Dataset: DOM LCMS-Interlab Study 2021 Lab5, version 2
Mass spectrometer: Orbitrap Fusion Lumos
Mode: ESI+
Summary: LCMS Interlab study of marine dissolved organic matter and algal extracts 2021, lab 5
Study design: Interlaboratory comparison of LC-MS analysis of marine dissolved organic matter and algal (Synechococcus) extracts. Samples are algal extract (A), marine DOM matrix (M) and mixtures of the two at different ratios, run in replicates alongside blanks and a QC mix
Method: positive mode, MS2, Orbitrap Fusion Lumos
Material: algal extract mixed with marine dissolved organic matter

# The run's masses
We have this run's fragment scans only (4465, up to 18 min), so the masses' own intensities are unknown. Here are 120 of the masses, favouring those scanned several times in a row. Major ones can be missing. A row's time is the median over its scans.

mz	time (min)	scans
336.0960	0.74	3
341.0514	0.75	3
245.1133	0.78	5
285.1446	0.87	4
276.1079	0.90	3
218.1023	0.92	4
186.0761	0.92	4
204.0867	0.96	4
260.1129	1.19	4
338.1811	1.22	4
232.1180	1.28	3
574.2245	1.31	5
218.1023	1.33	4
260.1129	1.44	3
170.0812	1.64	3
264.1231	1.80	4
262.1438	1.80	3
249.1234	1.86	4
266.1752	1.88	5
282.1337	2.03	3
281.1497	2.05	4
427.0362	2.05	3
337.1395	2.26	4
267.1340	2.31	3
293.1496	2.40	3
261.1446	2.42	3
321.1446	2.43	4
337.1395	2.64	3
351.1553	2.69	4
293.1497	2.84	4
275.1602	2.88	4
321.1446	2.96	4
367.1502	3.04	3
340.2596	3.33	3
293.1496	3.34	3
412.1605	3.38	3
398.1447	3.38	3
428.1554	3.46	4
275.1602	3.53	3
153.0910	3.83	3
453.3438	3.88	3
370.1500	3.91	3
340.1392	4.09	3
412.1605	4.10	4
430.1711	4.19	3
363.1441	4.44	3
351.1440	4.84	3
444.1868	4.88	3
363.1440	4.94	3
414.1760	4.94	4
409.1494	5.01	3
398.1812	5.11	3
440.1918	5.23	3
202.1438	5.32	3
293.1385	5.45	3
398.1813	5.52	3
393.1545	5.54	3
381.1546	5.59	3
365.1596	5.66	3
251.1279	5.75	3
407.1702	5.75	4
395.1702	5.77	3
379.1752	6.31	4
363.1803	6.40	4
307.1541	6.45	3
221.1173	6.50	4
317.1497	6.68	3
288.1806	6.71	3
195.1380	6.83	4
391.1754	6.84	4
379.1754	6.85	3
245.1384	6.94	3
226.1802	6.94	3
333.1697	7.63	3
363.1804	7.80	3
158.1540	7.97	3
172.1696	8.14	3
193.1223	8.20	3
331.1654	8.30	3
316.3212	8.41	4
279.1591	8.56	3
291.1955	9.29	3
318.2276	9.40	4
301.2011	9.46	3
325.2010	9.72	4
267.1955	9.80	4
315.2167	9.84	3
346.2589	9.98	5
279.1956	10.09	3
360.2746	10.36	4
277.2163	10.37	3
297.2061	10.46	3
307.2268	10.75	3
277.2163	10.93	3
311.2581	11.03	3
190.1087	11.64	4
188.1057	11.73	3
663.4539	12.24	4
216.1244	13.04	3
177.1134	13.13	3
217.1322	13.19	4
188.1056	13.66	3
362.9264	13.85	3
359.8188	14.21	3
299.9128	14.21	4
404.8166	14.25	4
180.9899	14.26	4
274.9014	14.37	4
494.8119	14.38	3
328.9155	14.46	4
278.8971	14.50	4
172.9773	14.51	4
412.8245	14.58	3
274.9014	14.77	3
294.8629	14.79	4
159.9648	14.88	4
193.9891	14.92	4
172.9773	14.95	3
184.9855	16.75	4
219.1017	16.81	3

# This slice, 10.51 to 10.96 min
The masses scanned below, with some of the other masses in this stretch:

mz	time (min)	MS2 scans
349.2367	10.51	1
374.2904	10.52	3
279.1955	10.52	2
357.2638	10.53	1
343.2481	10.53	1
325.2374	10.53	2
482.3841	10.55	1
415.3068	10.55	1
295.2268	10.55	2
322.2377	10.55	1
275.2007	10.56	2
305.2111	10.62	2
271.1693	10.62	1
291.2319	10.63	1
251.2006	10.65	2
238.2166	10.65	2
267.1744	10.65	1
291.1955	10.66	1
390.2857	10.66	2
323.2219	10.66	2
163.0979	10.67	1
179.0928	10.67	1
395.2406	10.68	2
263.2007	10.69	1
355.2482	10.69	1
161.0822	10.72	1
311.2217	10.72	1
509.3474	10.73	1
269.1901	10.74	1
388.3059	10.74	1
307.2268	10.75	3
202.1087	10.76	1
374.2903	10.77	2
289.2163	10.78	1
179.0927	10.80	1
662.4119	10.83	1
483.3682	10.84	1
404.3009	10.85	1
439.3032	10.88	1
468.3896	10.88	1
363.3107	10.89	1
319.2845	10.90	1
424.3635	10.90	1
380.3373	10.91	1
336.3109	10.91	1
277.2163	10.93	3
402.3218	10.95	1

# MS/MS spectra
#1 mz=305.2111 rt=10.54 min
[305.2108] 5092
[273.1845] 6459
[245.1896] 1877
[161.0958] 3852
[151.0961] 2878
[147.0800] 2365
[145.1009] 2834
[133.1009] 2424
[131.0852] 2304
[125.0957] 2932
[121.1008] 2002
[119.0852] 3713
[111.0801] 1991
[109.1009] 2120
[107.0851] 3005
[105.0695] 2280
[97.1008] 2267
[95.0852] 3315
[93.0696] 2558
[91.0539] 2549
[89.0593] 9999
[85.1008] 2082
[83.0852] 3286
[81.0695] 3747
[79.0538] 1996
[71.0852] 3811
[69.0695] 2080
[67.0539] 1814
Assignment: The ion is C19H29O3+.
Peak assignments:
  67.0539 = C5H7+
  69.0695 = C5H9+
  71.0852 = C5H11+
  79.0538 = C6H7+
  81.0695 = C6H9+
  83.0852 = C6H11+
  85.1008 = C6H13+
  91.0539 = C7H7+
  93.0696 = C7H9+
  95.0852 = C7H11+
  97.1008 = C7H13+
  105.0695 = C8H9+
  107.0851 = C8H11+
  109.1009 = C8H13+
  111.0801 = C7H11O+
  119.0852 = C9H11+
  121.1008 = C9H13+
  125.0957 = C8H13O+
  131.0852 = C10H11+
  133.1009 = C10H13+
  145.1009 = C11H13+
  147.0800 = C10H11O+
  161.0958 = C11H13O+
  245.1896 = C17H25O+ (C2H4O2 lost)
  273.1845 = C18H25O2+ (CH4O lost)
  305.2108 = precursor

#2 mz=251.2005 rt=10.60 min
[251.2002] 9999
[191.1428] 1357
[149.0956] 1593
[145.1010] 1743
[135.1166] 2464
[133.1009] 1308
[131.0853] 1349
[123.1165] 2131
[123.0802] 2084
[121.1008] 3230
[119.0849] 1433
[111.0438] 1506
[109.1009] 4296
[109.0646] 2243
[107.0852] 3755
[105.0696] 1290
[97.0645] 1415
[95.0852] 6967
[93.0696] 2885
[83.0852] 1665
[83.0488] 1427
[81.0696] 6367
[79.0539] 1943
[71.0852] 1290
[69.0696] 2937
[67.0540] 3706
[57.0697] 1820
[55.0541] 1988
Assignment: The ion is C16H27O2+.
Peak assignments:
  55.0541 = C4H7+
  57.0697 = C4H9+
  67.0540 = C5H7+
  69.0696 = C5H9+
  71.0852 = C5H11+
  79.0539 = C6H7+
  81.0696 = C6H9+
  83.0488 = C5H7O+
  83.0852 = C6H11+
  93.0696 = C7H9+
  95.0852 = C7H11+
  97.0645 = C6H9O+
  105.0696 = C8H9+
  107.0852 = C8H11+
  109.0646 = C7H9O+
  109.1009 = C8H13+
  111.0438 = C6H7O2+
  119.0849 = C9H11+
  121.1008 = C9H13+
  123.0802 = C8H11O+
  123.1165 = C9H15+
  131.0853 = C10H11+
  133.1009 = C10H13+
  135.1166 = C10H15+
  149.0956 = C10H13O+
  191.1428 = C13H19O+ (C3H8O lost)
  251.2002 = precursor

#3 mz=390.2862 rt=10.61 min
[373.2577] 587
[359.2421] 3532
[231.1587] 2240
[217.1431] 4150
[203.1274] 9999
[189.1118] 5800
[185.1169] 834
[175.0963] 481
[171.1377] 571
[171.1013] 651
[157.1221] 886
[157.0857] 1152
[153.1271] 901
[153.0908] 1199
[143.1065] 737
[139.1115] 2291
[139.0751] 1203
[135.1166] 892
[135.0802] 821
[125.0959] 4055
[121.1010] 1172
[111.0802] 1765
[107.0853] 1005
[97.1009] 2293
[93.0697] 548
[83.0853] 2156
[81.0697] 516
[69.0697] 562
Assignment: C20H40NO6+; most likely C20H36O6 as [M+NH4]+. No structure assigned.
Peak assignments:
  69.0697 = C5H9+
  81.0697 = C6H9+
  83.0853 = C6H11+
  93.0697 = C7H9+
  97.1009 = C7H13+
  107.0853 = C8H11+
  111.0802 = C7H11O+
  121.1010 = C9H13+
  125.0959 = C8H13O+
  135.0802 = C9H11O+
  135.1166 = C10H15+
  139.0751 = C8H11O2+
  139.1115 = C9H15O+
  143.1065 = C8H15O2+
  153.0908 = C9H13O2+
  153.1271 = C10H17O+
  157.0857 = C8H13O3+
  157.1221 = C9H17O2+
  171.1013 = C9H15O3+
  171.1377 = C10H19O2+
  175.0963 = C8H15O4+
  185.1169 = C10H17O3+
  189.1118 = C9H17O4+
  203.1274 = C10H19O4+
  217.1431 = C11H21O4+
  231.1587 = C12H23O4+
  359.2421 = C19H35O6+ (CH5N lost)
  373.2577 = C20H37O6+ (NH3 lost)

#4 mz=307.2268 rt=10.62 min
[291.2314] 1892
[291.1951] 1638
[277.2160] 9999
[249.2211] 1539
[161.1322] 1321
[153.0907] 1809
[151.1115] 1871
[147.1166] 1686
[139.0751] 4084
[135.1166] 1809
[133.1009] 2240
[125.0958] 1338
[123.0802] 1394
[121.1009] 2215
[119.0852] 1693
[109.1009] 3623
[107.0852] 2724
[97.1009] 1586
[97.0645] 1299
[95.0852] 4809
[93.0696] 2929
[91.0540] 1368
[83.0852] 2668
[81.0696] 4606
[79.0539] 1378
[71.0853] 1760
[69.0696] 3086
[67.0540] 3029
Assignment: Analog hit: FA 18:3;O | [M+H-H2O]+ | delta +30.0106 | +CH2O. That gives C19H31O3+. The scaffold is a hypothesis.
Peak assignments:
  67.0540 = C5H7+
  69.0696 = C5H9+
  71.0853 = C5H11+
  79.0539 = C6H7+
  81.0696 = C6H9+
  83.0852 = C6H11+
  91.0540 = C7H7+
  93.0696 = C7H9+
  95.0852 = C7H11+
  97.0645 = C6H9O+
  97.1009 = C7H13+
  107.0852 = C8H11+
  109.1009 = C8H13+
  119.0852 = C9H11+
  121.1009 = C9H13+
  123.0802 = C8H11O+
  125.0958 = C8H13O+
  133.1009 = C10H13+
  135.1166 = C10H15+
  139.0751 = C8H11O2+
  147.1166 = C11H15+
  151.1115 = C10H15O+
  161.1322 = C12H17+
  277.2160 = C18H29O2+ (CH2O lost)

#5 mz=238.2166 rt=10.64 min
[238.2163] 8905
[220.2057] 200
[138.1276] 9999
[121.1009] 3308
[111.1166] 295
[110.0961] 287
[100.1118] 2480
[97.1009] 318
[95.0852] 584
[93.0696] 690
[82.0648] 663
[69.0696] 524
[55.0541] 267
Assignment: C15H28NO+; most likely C15H27NO as [M+H]+. No structure assigned.
Peak assignments:
  69.0696 = C5H9+
  82.0648 = C5H8N+
  93.0696 = C7H9+
  95.0852 = C7H11+
  100.1118 = C6H14N+
  121.1009 = C9H13+
  138.1276 = C9H16N+
  238.2163 = precursor

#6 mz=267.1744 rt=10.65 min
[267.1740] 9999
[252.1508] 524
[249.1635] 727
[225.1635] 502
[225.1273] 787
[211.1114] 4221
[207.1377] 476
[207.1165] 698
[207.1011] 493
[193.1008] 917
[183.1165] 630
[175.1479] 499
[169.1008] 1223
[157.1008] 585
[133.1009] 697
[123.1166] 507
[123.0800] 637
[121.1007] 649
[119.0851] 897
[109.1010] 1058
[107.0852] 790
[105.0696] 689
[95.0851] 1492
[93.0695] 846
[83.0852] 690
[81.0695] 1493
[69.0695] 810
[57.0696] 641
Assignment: The ion is C19H23O+.
Structure candidates for C19H24O2 [M+H-H2O]+, most likely first:
  Methyltrienolone, CC1(O)CCC2C3CCC4=CC(=O)CCC4=C3C=CC21C 0.21
  other 0.79
Peak assignments:
  57.0696 = C4H9+
  69.0695 = C5H9+
  81.0695 = C6H9+
  83.0852 = C6H11+
  93.0695 = C7H9+
  95.0851 = C7H11+
  105.0696 = C8H9+
  107.0852 = C8H11+
  109.1010 = C8H13+
  119.0851 = C9H11+
  121.1007 = C9H13+
  123.0800 = C8H11O+
  123.1166 = C9H15+
  133.1009 = C10H13+
  157.1008 = C12H13+
  169.1008 = C13H13+ (C6H10O lost)
  175.1479 = C13H19+ (C6H4O lost)
  183.1165 = C14H15+ (C5H8O lost)
  193.1008 = C15H13+ (C4H10O lost)
  207.1165 = C16H15+ (C3H8O lost)
  211.1114 = C15H15O+ (C4H8 lost)
  225.1273 = C16H17O+ (C3H6 lost)
  225.1635 = C17H21+ (C2H2O lost)
  249.1635 = C19H21+ (H2O lost)
  252.1508 = C18H20O+•
  267.1740 = precursor

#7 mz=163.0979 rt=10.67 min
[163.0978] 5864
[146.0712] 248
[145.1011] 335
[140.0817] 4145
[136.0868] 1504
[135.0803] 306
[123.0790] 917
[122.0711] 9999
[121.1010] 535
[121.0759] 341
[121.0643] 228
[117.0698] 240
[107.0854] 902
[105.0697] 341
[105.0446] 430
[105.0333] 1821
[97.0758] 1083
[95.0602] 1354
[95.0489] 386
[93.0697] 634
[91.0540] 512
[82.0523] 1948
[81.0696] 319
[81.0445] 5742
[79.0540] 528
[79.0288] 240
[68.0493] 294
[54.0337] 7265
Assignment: The ion is C8H11N4+.
Peak assignments:
  54.0337 = C3H4N+
  79.0540 = C6H7+ (C2H4N4 lost)
  81.0445 = C4H5N2+ (C4H6N2 lost)
  95.0602 = C5H7N2+ (C3H4N2 lost)
  97.0758 = C5H9N2+ (C3H2N2 lost)
  105.0446 = C6H5N2+ (C2H6N2 lost)
  122.0711 = C6H8N3+ (C2H3N lost)
  136.0868 = C7H10N3+ (HCN lost)
  163.0978 = precursor

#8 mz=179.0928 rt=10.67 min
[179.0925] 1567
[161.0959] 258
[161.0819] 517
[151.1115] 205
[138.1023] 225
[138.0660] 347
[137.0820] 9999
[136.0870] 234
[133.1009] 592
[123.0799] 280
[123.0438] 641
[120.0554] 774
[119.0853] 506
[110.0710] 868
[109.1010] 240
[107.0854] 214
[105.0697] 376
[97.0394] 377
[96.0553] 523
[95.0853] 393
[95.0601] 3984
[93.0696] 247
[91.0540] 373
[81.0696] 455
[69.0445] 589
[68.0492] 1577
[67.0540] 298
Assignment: The ion is C8H11N4O+.
Peak assignments:
  68.0492 = C4H6N+
  69.0445 = C3H5N2+
  81.0696 = C6H9+ (C2H2N4O lost)
  95.0601 = C5H7N2+ (C3H4N2O lost)
  96.0553 = C4H6N3+ (C4H5NO lost)
  110.0710 = C5H8N3+ (C3H3NO lost)
  120.0554 = C6H6N3+ (C2H5NO lost)
  137.0820 = C6H9N4+ (C2H2O lost)
  161.0819 = C8H9N4+ (H2O lost)
  179.0925 = precursor

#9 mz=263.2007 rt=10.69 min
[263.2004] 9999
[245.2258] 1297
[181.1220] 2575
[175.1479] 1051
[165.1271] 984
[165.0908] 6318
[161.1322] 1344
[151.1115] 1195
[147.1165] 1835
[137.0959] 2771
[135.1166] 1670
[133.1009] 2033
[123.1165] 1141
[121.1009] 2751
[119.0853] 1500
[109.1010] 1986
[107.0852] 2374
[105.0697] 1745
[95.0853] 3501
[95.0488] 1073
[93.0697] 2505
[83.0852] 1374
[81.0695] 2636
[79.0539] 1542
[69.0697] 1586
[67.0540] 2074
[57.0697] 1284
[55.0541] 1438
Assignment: The ion is C17H27O2+.
Peak assignments:
  55.0541 = C4H7+
  57.0697 = C4H9+
  67.0540 = C5H7+
  69.0697 = C5H9+
  79.0539 = C6H7+
  81.0695 = C6H9+
  83.0852 = C6H11+
  93.0697 = C7H9+
  95.0488 = C6H7O+
  95.0853 = C7H11+
  105.0697 = C8H9+
  107.0852 = C8H11+
  109.1010 = C8H13+
  119.0853 = C9H11+
  121.1009 = C9H13+
  123.1165 = C9H15+
  133.1009 = C10H13+
  135.1166 = C10H15+
  137.0959 = C9H13O+
  147.1165 = C11H15+
  151.1115 = C10H15O+
  161.1322 = C12H17+
  165.0908 = C10H13O2+ (C7H14 lost)
  165.1271 = C11H17O+ (C6H10O lost)
  175.1479 = C13H19+ (C4H8O2 lost)
  181.1220 = C11H17O2+ (C6H10 lost)
  263.2004 = precursor

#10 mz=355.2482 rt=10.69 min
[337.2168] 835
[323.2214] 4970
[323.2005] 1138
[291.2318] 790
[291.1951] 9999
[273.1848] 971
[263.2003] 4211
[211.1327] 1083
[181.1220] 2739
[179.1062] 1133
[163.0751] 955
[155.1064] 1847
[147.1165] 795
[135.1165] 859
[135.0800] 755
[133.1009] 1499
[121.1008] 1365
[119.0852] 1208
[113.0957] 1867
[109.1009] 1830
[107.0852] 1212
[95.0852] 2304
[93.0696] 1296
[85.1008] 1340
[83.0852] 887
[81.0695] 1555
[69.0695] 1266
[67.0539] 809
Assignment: C20H35O5+; most likely C20H34O5 as [M+H]+. No structure assigned.
Peak assignments:
  67.0539 = C5H7+
  69.0695 = C5H9+
  81.0695 = C6H9+
  83.0852 = C6H11+
  85.1008 = C6H13+
  93.0696 = C7H9+
  95.0852 = C7H11+
  107.0852 = C8H11+
  109.1009 = C8H13+
  113.0957 = C7H13O+
  119.0852 = C9H11+
  121.1008 = C9H13+
  133.1009 = C10H13+
  135.0800 = C9H11O+
  135.1165 = C10H15+
  147.1165 = C11H15+
  155.1064 = C9H15O2+
  163.0751 = C10H11O2+
  179.1062 = C11H15O2+
  181.1220 = C11H17O2+
  211.1327 = C12H19O3+
  263.2003 = C17H27O2+ (C3H8O3 lost)
  273.1848 = C18H25O2+
  291.1951 = C18H27O3+
  291.2318 = C19H31O2+ (CH2O2 + H2O lost)
  323.2214 = C19H31O4+ (CH4O lost)

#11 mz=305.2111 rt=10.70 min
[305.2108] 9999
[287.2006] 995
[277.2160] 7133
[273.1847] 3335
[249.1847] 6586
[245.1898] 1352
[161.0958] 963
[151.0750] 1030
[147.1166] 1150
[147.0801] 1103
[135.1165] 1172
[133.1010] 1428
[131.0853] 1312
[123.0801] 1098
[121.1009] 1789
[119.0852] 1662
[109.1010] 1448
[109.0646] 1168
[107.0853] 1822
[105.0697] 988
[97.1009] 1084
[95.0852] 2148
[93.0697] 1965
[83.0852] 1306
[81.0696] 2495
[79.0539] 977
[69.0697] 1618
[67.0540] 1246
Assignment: The ion is C19H29O3+.
Peak assignments:
  67.0540 = C5H7+
  69.0697 = C5H9+
  79.0539 = C6H7+
  81.0696 = C6H9+
  83.0852 = C6H11+
  93.0697 = C7H9+
  95.0852 = C7H11+
  97.1009 = C7H13+
  105.0697 = C8H9+
  107.0853 = C8H11+
  109.0646 = C7H9O+
  109.1010 = C8H13+
  119.0852 = C9H11+
  121.1009 = C9H13+
  123.0801 = C8H11O+
  131.0853 = C10H11+
  133.1010 = C10H13+
  135.1165 = C10H15+
  147.0801 = C10H11O+
  147.1166 = C11H15+
  151.0750 = C9H11O2+
  161.0958 = C11H13O+
  245.1898 = C17H25O+ (C2H4O2 lost)
  249.1847 = C16H25O2+ (C3H4O lost)
  273.1847 = C18H25O2+ (CH4O lost)
  277.2160 = C18H29O2+ (CO lost)
  287.2006 = C19H27O2+ (H2O lost)
  305.2108 = precursor

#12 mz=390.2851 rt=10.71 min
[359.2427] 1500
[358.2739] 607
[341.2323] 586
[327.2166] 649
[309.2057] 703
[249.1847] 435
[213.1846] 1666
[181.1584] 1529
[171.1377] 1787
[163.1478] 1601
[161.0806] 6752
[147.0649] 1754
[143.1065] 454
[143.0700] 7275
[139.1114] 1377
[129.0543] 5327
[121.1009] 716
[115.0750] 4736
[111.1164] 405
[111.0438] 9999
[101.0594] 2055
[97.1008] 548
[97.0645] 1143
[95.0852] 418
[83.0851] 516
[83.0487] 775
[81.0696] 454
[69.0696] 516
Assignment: The ion is C20H40NO6+. Class: Fatty Acyls.
Peak assignments:
  69.0696 = C5H9+
  81.0696 = C6H9+
  83.0487 = C5H7O+
  83.0851 = C6H11+
  95.0852 = C7H11+
  97.0645 = C6H9O+
  97.1008 = C7H13+
  101.0594 = C5H9O2+
  111.0438 = C6H7O2+
  111.1164 = C8H15+
  115.0750 = C6H11O2+
  121.1009 = C9H13+
  129.0543 = C6H9O3+
  139.1114 = C9H15O+
  143.0700 = C7H11O3+
  143.1065 = C8H15O2+
  147.0649 = C6H11O4+
  161.0806 = C7H13O4+
  163.1478 = C12H19+
  171.1377 = C10H19O2+
  181.1584 = C12H21O+
  213.1846 = C13H25O2+
  309.2057 = C18H29O4+
  327.2166 = C18H31O5+
  341.2323 = C19H33O5+
  359.2427 = C19H35O6+ (CH5N lost)

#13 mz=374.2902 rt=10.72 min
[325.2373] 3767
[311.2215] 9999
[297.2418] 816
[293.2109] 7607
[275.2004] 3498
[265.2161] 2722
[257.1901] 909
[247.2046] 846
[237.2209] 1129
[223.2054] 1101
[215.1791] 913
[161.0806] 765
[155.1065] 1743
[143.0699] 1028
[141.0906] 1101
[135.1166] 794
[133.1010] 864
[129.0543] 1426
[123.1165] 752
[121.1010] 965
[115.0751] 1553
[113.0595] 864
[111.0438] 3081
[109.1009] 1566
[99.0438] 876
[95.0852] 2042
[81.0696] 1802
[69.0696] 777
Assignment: C20H40NO5+; most likely C20H36O5 as [M+NH4]+. No structure assigned.
Peak assignments:
  69.0696 = C5H9+
  81.0696 = C6H9+
  95.0852 = C7H11+
  99.0438 = C5H7O2+
  109.1009 = C8H13+
  111.0438 = C6H7O2+
  113.0595 = C6H9O2+
  115.0751 = C6H11O2+
  121.1010 = C9H13+
  123.1165 = C9H15+
  129.0543 = C6H9O3+
  133.1010 = C10H13+
  135.1166 = C10H15+
  141.0906 = C8H13O2+
  143.0699 = C7H11O3+
  155.1065 = C9H15O2+
  161.0806 = C7H13O4+
  223.2054 = C15H27O+
  237.2209 = C16H29O+
  247.2046 = C17H27O+
  257.1901 = C18H25O+
  265.2161 = C17H29O2+
  275.2004 = C18H27O2+
  293.2109 = C18H29O3+
  297.2418 = C18H33O3+ (C2H7NO2 lost)
  311.2215 = C18H31O4+
  325.2373 = C19H33O4+

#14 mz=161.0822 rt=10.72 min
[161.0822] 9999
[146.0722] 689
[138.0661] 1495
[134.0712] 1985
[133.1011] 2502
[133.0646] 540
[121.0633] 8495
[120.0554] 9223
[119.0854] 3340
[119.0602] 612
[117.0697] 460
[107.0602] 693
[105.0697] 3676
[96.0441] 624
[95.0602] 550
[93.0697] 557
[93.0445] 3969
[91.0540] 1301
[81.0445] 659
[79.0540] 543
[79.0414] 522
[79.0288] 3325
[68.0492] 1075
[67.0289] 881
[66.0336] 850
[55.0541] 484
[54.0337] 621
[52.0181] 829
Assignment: The ion is C8H9N4+.
Peak assignments:
  52.0181 = C3H2N+
  54.0337 = C3H4N+
  55.0541 = C4H7+
  66.0336 = C4H4N+ (C4H5N3 lost)
  67.0289 = C3H3N2+ (C5H6N2 lost)
  68.0492 = C4H6N+ (C4H3N3 lost)
  79.0288 = C4H3N2+ (C4H6N2 lost)
  79.0540 = C6H7+ (C2H2N4 lost)
  81.0445 = C4H5N2+ (C4H4N2 lost)
  93.0445 = C5H5N2+ (C3H4N2 lost)
  95.0602 = C5H7N2+ (C3H2N2 lost)
  107.0602 = C6H7N2+ (C2H2N2 lost)
  119.0602 = C7H7N2+ (CH2N2 lost)
  120.0554 = C6H6N3+ (C2H3N lost)
  121.0633 = C6H7N3+•
  134.0712 = C7H8N3+ (HCN lost)
  161.0822 = precursor

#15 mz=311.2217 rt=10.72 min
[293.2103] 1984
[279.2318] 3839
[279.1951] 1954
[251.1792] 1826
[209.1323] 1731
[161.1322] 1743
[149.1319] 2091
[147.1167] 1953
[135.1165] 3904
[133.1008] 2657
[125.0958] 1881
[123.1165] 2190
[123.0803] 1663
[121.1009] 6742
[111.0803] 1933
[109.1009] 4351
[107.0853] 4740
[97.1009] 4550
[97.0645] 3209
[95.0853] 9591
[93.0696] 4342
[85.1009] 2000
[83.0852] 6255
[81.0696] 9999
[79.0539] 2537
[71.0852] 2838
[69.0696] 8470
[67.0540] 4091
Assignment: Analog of FA 18:2;O; mass difference +13.9793, +O -H2. Ion C18H31O4+, neutral C18H30O4. Most simply CH2 oxidized to a carbonyl, position undetermined. The scaffold is a hypothesis.
Peak assignments:
  67.0540 = C5H7+
  69.0696 = C5H9+
  71.0852 = C5H11+
  79.0539 = C6H7+
  81.0696 = C6H9+
  83.0852 = C6H11+
  85.1009 = C6H13+
  93.0696 = C7H9+
  95.0853 = C7H11+
  97.0645 = C6H9O+
  97.1009 = C7H13+
  107.0853 = C8H11+
  109.1009 = C8H13+
  111.0803 = C7H11O+
  121.1009 = C9H13+
  123.0803 = C8H11O+
  123.1165 = C9H15+
  125.0958 = C8H13O+
  133.1008 = C10H13+
  135.1165 = C10H15+
  147.1167 = C11H15+
  149.1319 = C11H17+
  161.1322 = C12H17+
  293.2103 = C18H29O3+ (H2O lost)

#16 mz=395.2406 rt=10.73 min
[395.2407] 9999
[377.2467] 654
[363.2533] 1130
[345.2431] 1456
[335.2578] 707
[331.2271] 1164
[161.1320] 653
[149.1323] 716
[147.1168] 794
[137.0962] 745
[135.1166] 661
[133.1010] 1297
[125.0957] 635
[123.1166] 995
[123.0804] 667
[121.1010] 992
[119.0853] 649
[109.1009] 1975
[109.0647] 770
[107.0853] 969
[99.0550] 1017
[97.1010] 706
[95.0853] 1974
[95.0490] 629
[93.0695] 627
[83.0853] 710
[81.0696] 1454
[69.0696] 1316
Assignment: Comes out with scan 3, and together they fit one molecule, C20H36O6, as [M+NH4]+ there and [M+Na]+ here. That would make the ion C20H36NaO6+.
Peak assignments:
  69.0696 = C5H9+
  81.0696 = C6H9+
  83.0853 = C6H11+
  93.0695 = C7H9+
  95.0490 = C6H7O+
  95.0853 = C7H11+
  97.1010 = C7H13+
  107.0853 = C8H11+
  109.0647 = C7H9O+
  109.1009 = C8H13+
  119.0853 = C9H11+
  121.1010 = C9H13+
  123.0804 = C8H11O+
  123.1166 = C9H15+
  125.0957 = C8H13O+
  133.1010 = C10H13+
  135.1166 = C10H15+
  137.0962 = C9H13O+
  147.1168 = C11H15+
  149.1323 = C11H17+
  161.1320 = C12H17+
  395.2407 = precursor

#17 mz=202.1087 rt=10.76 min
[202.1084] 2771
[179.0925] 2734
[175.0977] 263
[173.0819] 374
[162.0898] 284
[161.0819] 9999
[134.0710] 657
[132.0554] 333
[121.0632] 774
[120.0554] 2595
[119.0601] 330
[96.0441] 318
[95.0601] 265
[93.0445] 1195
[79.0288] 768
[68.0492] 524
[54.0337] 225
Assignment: The ion is C10H12N5+.
Peak assignments:
  68.0492 = C4H6N+
  79.0288 = C4H3N2+
  93.0445 = C5H5N2+
  120.0554 = C6H6N3+ (C4H6N2 lost)
  134.0710 = C7H8N3+ (C3H4N2 lost)
  161.0819 = C8H9N4+ (C2H3N lost)
  202.1084 = precursor

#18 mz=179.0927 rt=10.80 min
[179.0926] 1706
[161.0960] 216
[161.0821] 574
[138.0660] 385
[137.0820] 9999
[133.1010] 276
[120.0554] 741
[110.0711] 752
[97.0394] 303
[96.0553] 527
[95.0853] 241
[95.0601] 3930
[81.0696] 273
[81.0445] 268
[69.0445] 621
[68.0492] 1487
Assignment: The ion is C8H11N4O+.
Peak assignments:
  68.0492 = C4H6N+
  69.0445 = C3H5N2+
  95.0601 = C5H7N2+ (C3H4N2O lost)
  96.0553 = C4H6N3+ (C4H5NO lost)
  110.0711 = C5H8N3+ (C3H3NO lost)
  120.0554 = C6H6N3+ (C2H5NO lost)
  137.0820 = C6H9N4+ (C2H2O lost)
  161.0821 = C8H9N4+ (H2O lost)
  179.0926 = precursor

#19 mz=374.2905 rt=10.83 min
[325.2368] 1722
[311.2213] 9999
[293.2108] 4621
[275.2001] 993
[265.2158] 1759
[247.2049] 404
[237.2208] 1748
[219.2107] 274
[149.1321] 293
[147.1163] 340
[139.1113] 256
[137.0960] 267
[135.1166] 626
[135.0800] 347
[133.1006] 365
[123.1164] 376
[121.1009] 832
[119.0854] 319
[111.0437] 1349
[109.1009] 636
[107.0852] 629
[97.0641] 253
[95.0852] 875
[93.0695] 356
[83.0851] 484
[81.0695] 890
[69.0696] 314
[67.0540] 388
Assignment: The ion is C20H40NO5+.
Peak assignments:
  81.0695 = C6H9+
  83.0851 = C6H11+
  95.0852 = C7H11+
  107.0852 = C8H11+
  109.1009 = C8H13+
  111.0437 = C6H7O2+
  121.1009 = C9H13+
  135.1166 = C10H15+
  237.2208 = C16H29O+
  247.2049 = C17H27O+
  265.2158 = C17H29O2+
  275.2001 = C18H27O2+
  293.2108 = C18H29O3+
  311.2213 = C18H31O4+
  325.2368 = C19H33O4+

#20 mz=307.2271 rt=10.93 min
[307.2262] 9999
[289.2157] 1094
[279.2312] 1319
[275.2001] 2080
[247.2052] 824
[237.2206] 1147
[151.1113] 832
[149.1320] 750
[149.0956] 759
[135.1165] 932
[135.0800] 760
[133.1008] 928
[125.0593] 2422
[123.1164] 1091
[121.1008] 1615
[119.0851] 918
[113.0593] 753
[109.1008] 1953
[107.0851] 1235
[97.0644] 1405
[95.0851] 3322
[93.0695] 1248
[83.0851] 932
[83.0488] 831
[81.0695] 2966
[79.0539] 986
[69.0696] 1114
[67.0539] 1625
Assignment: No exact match. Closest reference: FA 18:2;O ([M+H-H2O]+ 279.2319), shifted by +27.9949 (+CO). That gives C19H31O3+. The formula is firmer than the structure.
Peak assignments:
  67.0539 = C5H7+
  69.0696 = C5H9+
  79.0539 = C6H7+
  81.0695 = C6H9+
  83.0488 = C5H7O+
  83.0851 = C6H11+
  93.0695 = C7H9+
  95.0851 = C7H11+
  97.0644 = C6H9O+
  107.0851 = C8H11+
  109.1008 = C8H13+
  113.0593 = C6H9O2+
  119.0851 = C9H11+
  121.1008 = C9H13+
  123.1164 = C9H15+
  125.0593 = C7H9O2+
  133.1008 = C10H13+
  135.0800 = C9H11O+
  135.1165 = C10H15+
  149.0956 = C10H13O+
  149.1320 = C11H17+
  151.1113 = C10H15O+
  279.2312 = C18H31O2+ (CO lost)
  289.2157 = C19H29O2+ (H2O lost)
  307.2262 = precursor

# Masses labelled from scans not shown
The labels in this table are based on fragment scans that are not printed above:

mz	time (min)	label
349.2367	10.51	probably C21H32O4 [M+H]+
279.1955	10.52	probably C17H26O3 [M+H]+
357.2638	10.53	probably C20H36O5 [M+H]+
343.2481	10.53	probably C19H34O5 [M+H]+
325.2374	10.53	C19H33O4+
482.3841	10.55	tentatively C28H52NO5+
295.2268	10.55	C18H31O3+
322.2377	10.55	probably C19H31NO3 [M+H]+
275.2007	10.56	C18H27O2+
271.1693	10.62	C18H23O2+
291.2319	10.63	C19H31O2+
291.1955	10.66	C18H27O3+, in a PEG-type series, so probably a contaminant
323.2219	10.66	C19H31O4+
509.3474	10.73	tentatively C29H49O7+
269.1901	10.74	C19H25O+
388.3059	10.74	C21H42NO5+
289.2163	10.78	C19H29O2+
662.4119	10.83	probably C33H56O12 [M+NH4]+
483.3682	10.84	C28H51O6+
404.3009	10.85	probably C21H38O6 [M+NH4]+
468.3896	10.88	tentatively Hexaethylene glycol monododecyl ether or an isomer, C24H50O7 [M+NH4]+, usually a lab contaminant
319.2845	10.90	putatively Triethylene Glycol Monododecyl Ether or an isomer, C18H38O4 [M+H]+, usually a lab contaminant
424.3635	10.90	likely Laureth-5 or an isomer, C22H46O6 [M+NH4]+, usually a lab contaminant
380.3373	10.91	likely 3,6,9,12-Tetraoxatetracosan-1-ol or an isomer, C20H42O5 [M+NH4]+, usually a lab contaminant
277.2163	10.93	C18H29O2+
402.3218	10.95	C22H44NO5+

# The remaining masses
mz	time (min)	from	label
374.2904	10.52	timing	probably [M+NH4]+ of the molecule that gives 357.2638 (C20H36O5)
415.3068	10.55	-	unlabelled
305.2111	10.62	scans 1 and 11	C19H29O3+
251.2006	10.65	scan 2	C16H27O2+
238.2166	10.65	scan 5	probably C15H27NO [M+H]+
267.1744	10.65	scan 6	C19H23O+
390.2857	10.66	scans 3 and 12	probably C20H36O6 [M+NH4]+
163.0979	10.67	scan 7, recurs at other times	C8H11N4+ (perhaps background, or a peak's tail)
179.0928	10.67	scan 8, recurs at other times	C8H11N4O+ (perhaps background, or a peak's tail)
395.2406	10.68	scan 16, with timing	probably [M+Na]+ of the molecule that gives 390.2857 (C20H36O6)
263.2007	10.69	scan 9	C17H27O2+
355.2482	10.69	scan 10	probably C20H34O5 [M+H]+
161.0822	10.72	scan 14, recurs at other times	C8H9N4+ (perhaps background, or a peak's tail)
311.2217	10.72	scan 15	C18H31O4+
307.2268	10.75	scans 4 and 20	C19H31O3+
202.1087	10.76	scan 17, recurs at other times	C10H12N5+ (perhaps background, or a peak's tail)
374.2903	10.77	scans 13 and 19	probably C20H36O5 [M+NH4]+
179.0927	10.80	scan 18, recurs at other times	C8H11N4O+ (perhaps background, or a peak's tail)
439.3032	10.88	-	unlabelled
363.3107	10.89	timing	probably [M+H]+ of the molecule that gives 380.3373 (likely 3,6,9,12-Tetraoxatetracosan-1-ol or an isomer), usually a lab contaminant
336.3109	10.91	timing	probably [M+NH4]+ of the molecule that gives 319.2845 (putatively Triethylene Glycol Monododecyl Ether or an isomer), usually a lab contaminant

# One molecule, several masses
- At 10.53 min, 2 masses probably come from one molecule, C20H36O5: 357.2638 [M+H]+ and 374.2904 [M+NH4]+.
- At 10.66 min, 2 masses probably come from one molecule, C20H36O6: 390.2857 [M+NH4]+ and 395.2406 [M+Na]+.
- At 10.90 min, 2 masses probably come from one molecule, putatively Triethylene Glycol Monododecyl Ether or an isomer (C18H38O4), usually a lab contaminant: 319.2845 [M+H]+ and 336.3109 [M+NH4]+.
- At 10.91 min, 2 masses probably come from one molecule, likely 3,6,9,12-Tetraoxatetracosan-1-ol or an isomer (C20H42O5), usually a lab contaminant: 380.3373 [M+NH4]+ and 363.3107 [M+H]+.